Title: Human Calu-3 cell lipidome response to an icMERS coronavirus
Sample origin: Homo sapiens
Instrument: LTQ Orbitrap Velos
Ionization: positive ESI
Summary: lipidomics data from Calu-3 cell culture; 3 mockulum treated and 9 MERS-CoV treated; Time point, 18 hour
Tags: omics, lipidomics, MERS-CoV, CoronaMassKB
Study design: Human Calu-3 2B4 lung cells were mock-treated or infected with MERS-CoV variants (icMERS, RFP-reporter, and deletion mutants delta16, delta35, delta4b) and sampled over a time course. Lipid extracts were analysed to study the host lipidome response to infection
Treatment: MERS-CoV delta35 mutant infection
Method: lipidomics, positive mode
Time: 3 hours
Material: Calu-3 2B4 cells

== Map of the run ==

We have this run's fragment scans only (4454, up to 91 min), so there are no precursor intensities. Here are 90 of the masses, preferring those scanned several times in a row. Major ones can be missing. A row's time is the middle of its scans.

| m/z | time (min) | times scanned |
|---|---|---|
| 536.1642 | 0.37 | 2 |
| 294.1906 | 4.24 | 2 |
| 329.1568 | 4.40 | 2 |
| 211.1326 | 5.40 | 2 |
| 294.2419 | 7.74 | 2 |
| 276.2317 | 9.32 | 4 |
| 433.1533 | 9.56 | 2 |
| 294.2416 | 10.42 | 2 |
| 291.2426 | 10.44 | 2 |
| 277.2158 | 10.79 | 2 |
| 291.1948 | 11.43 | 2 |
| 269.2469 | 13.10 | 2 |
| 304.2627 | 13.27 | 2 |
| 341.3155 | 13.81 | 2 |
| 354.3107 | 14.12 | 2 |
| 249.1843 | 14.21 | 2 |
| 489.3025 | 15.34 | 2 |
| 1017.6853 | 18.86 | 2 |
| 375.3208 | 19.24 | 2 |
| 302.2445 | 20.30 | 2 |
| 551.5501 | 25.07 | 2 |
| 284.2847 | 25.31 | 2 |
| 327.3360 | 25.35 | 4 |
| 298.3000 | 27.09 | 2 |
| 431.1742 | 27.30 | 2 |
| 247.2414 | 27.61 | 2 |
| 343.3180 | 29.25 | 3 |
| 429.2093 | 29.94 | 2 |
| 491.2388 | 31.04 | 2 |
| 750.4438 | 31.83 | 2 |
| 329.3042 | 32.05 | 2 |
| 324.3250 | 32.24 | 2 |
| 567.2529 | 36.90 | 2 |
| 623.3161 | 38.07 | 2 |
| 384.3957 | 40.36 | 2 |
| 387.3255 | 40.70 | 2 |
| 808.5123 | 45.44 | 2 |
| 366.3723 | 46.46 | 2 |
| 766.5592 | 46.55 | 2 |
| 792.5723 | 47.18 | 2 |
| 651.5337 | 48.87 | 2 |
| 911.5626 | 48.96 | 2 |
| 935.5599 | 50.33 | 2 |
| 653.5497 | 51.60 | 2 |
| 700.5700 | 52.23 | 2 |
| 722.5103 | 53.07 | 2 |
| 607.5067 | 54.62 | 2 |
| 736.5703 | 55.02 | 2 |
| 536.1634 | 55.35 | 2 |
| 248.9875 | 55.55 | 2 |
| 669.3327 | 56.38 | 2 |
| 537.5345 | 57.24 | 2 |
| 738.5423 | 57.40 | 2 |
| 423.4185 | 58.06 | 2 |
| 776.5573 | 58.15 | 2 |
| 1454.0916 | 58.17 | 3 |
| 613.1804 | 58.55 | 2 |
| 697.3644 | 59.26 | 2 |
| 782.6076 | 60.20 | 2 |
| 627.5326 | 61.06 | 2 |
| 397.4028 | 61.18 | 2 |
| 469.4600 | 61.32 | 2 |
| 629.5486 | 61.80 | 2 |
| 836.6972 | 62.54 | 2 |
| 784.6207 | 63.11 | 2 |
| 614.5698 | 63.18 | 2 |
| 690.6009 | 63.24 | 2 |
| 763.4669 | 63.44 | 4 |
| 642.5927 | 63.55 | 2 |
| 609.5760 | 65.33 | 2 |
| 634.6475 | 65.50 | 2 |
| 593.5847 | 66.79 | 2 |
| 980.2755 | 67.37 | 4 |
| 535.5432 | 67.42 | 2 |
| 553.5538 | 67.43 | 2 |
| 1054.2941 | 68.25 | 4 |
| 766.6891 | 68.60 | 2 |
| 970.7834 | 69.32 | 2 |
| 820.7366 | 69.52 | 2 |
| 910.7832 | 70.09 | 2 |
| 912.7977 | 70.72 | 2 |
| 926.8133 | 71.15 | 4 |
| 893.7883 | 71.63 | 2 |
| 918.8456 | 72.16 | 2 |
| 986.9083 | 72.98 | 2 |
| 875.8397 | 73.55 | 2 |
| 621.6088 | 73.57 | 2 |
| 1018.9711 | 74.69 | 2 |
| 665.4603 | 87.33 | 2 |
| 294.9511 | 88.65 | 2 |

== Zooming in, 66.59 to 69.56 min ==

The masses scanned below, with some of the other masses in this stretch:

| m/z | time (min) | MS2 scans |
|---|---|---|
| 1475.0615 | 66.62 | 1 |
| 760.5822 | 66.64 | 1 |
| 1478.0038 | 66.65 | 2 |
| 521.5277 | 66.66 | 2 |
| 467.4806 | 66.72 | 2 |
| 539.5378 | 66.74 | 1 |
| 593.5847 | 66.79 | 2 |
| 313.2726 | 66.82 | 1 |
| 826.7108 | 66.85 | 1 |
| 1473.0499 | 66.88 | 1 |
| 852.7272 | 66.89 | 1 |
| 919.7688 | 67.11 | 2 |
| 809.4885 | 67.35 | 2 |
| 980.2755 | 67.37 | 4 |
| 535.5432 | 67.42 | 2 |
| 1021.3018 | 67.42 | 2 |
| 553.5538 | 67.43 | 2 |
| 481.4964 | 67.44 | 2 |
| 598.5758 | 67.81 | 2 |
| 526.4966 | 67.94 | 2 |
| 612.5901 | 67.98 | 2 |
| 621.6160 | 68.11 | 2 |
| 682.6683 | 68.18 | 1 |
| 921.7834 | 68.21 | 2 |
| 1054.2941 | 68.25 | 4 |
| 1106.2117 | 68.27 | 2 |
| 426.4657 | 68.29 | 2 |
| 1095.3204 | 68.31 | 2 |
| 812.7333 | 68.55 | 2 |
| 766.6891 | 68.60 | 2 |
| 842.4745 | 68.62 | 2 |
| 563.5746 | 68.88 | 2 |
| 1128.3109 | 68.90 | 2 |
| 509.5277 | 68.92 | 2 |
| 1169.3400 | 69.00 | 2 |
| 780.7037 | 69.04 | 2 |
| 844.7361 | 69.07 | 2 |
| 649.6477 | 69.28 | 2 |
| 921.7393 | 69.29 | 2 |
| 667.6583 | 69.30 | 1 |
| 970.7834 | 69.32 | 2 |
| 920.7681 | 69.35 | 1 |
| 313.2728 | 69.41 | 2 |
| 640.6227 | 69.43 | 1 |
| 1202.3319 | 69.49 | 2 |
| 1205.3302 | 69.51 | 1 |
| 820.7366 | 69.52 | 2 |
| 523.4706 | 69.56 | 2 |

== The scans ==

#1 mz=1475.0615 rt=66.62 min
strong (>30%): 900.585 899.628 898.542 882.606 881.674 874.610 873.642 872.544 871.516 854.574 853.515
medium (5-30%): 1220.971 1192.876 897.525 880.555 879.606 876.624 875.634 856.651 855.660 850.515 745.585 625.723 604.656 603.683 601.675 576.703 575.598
Tentative composition C81H152NO17P2+. The selected precursor is its M+2 isotope peak.

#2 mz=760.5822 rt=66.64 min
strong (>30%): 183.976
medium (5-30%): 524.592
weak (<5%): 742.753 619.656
Tentative composition C42H83NO8P+. A better scan would help confirm this.

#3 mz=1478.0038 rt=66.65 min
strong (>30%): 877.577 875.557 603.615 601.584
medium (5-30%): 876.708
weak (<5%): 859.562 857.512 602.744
Tentative composition C81H148NaO17P2+. A better scan would help confirm this. Some main peaks are unassigned, so the spectrum may be mixed.

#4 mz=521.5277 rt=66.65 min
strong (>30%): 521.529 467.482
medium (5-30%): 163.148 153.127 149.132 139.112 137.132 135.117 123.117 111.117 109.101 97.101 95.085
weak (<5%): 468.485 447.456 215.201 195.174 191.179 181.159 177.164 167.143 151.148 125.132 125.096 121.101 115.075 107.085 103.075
Tentative composition C35H69O2+. Another ion of the same compound would help confirm this.
Peak formulas, by exact mass: 95.085 C7H11+; 97.101 C7H13+; 103.075 C5H11O2+; 107.085 C8H11+; 109.101 C8H13+; 111.117 C8H15+; 115.075 C6H11O2+; 121.101 C9H13+; 123.117 C9H15+; 125.096 C8H13O+; 125.132 C9H17+; 135.117 C10H15+; 137.132 C10H17+; 139.112 C9H15O+; 149.132 C11H17+; 151.148 C11H19+; 153.127 C10H17O+; 163.148 C12H19+; 167.143 C11H19O+; 177.164 C13H21+; 181.159 C12H21O+; 191.179 C14H23+; 195.174 C13H23O+; 215.201 C13H27O2+; 447.456 C31H59O+ (C4H10O lost); 467.482 C31H63O2+ (C4H6 lost); 521.529 C35H69O2+ precursor

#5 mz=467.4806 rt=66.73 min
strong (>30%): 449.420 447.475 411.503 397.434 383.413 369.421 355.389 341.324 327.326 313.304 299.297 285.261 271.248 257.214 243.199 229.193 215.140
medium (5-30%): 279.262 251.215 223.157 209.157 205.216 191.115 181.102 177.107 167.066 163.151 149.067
Tentative composition C31H63O2+. A better scan would help confirm this. Some main peaks are unassigned, so the spectrum may be mixed.

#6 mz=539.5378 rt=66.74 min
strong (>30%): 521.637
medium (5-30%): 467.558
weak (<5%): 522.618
Tentative composition C35H71O3+. A better scan would help confirm this. Some main peaks are unassigned, so the spectrum may be mixed.

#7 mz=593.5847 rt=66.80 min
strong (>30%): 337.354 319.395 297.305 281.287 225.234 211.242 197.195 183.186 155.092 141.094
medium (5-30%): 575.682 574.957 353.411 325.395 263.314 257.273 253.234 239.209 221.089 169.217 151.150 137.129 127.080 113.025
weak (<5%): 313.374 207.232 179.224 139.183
Tentative composition C39H77O3+. A better scan would help confirm this. Some main peaks are unassigned, so the spectrum may be mixed.

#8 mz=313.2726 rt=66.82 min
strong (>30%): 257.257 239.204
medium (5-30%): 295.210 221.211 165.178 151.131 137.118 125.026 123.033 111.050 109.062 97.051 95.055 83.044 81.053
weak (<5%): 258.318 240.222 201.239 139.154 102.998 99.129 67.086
Tentative composition C19H37O3+. A better scan would help confirm this.

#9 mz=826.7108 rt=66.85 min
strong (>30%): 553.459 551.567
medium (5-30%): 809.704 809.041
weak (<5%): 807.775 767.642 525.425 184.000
Ion formula C49H96NO8+; adduct and structure open. A better scan would help confirm this.

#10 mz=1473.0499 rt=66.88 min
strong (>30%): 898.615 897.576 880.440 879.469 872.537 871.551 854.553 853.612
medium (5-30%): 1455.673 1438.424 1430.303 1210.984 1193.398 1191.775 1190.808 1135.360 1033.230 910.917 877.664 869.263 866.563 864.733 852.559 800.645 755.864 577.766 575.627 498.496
Tentative composition C81H152NO17P2+. Some main peaks are unassigned, so the spectrum may be mixed.

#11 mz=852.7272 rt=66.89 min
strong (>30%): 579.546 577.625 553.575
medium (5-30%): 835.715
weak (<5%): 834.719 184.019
Tentative composition C51H98NO8+. A better scan would help confirm this.

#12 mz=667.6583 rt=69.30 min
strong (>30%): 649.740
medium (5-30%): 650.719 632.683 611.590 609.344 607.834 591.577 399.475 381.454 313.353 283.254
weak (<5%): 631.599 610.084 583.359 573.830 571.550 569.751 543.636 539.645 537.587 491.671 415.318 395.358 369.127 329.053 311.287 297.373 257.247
Tentative composition C43H87O4+. A better scan would help confirm this. Some main peaks are unassigned, so the spectrum may be mixed.

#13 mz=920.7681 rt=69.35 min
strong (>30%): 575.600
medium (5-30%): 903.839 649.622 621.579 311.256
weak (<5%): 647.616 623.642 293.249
Tentative composition C59H102NO6+.
Peak formulas, by exact mass: 621.579 C40H77O4+

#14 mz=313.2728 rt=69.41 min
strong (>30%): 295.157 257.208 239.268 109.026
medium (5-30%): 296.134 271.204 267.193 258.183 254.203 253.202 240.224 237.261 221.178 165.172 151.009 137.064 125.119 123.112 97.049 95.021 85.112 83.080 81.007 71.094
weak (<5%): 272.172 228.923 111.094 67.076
Ion formula C19H37O3+; adduct and structure open. A better scan would help confirm this.

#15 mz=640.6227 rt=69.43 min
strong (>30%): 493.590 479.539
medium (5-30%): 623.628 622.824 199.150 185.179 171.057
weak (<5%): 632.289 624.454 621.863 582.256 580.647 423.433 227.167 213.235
Tentative composition C40H82NO4+.

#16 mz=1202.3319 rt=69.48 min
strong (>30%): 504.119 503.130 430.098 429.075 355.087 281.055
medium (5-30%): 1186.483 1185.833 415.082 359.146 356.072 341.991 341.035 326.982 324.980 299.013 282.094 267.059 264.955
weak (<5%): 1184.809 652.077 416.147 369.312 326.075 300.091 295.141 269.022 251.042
Reads as siloxane background ion. A better scan would help confirm this.

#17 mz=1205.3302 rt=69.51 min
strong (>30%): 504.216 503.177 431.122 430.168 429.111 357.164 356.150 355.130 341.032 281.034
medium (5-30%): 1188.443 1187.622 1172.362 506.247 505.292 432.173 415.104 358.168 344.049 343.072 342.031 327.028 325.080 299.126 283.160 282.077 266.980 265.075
Reads as siloxane background ion. A better scan would help confirm this.

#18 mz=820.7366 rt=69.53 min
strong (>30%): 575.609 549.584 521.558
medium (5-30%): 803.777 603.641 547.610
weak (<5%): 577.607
Tentative composition C51H98NO6+. A better scan would help confirm this.

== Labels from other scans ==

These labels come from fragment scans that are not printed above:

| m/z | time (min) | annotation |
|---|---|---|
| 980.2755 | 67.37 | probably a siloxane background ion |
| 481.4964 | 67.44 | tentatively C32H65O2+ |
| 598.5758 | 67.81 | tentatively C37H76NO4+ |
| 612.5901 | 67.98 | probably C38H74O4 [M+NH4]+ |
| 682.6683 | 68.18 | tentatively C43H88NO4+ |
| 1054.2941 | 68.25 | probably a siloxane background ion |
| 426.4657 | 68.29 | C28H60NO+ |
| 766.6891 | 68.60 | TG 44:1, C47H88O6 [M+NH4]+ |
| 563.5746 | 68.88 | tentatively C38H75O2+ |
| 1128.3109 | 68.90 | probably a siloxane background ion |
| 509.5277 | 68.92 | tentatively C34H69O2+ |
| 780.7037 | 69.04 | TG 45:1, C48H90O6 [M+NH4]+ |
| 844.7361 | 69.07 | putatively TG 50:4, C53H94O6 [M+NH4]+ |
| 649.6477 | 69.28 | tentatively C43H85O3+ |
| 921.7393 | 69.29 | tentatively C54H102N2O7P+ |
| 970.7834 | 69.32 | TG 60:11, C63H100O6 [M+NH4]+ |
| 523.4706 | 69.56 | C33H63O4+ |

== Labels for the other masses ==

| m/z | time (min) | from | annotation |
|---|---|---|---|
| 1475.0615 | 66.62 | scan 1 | perhaps an isotope peak of C81H152NO17P2+ |
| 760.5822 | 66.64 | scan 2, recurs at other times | tentatively C42H83NO8P+ (perhaps background, or a peak's tail) |
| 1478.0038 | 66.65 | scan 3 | tentatively C81H148NaO17P2+ (the spectrum may be mixed) |
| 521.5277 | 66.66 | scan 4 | tentatively C35H69O2+ |
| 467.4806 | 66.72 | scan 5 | tentatively C31H63O2+ (the spectrum may be mixed) |
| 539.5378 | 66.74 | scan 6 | tentatively C35H71O3+ (the spectrum may be mixed) |
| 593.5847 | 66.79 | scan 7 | tentatively C39H77O3+ (the spectrum may be mixed) |
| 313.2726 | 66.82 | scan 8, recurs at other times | tentatively C19H37O3+ (perhaps background, or a peak's tail) |
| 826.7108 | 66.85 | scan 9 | probably C49H96NO8+ |
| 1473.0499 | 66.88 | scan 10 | tentatively C81H152NO17P2+ (the spectrum may be mixed) |
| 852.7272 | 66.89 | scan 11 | tentatively C51H98NO8+ |
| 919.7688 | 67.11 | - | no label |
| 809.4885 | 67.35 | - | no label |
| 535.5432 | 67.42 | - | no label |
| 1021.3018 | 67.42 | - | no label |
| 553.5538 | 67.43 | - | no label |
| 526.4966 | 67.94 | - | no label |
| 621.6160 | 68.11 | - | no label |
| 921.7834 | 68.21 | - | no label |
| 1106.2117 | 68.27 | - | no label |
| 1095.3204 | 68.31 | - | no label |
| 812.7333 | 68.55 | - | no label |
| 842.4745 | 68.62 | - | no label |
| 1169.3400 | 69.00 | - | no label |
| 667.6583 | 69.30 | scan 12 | tentatively C43H87O4+ (the spectrum may be mixed) |
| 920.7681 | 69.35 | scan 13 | tentatively C59H102NO6+ |
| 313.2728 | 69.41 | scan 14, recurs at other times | probably C19H37O3+ (perhaps background, or a peak's tail) |
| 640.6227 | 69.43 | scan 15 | tentatively C40H82NO4+ |
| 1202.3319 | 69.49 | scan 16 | probably a siloxane background ion |
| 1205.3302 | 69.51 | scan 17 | probably a siloxane background ion |
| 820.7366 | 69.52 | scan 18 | tentatively C51H98NO6+ |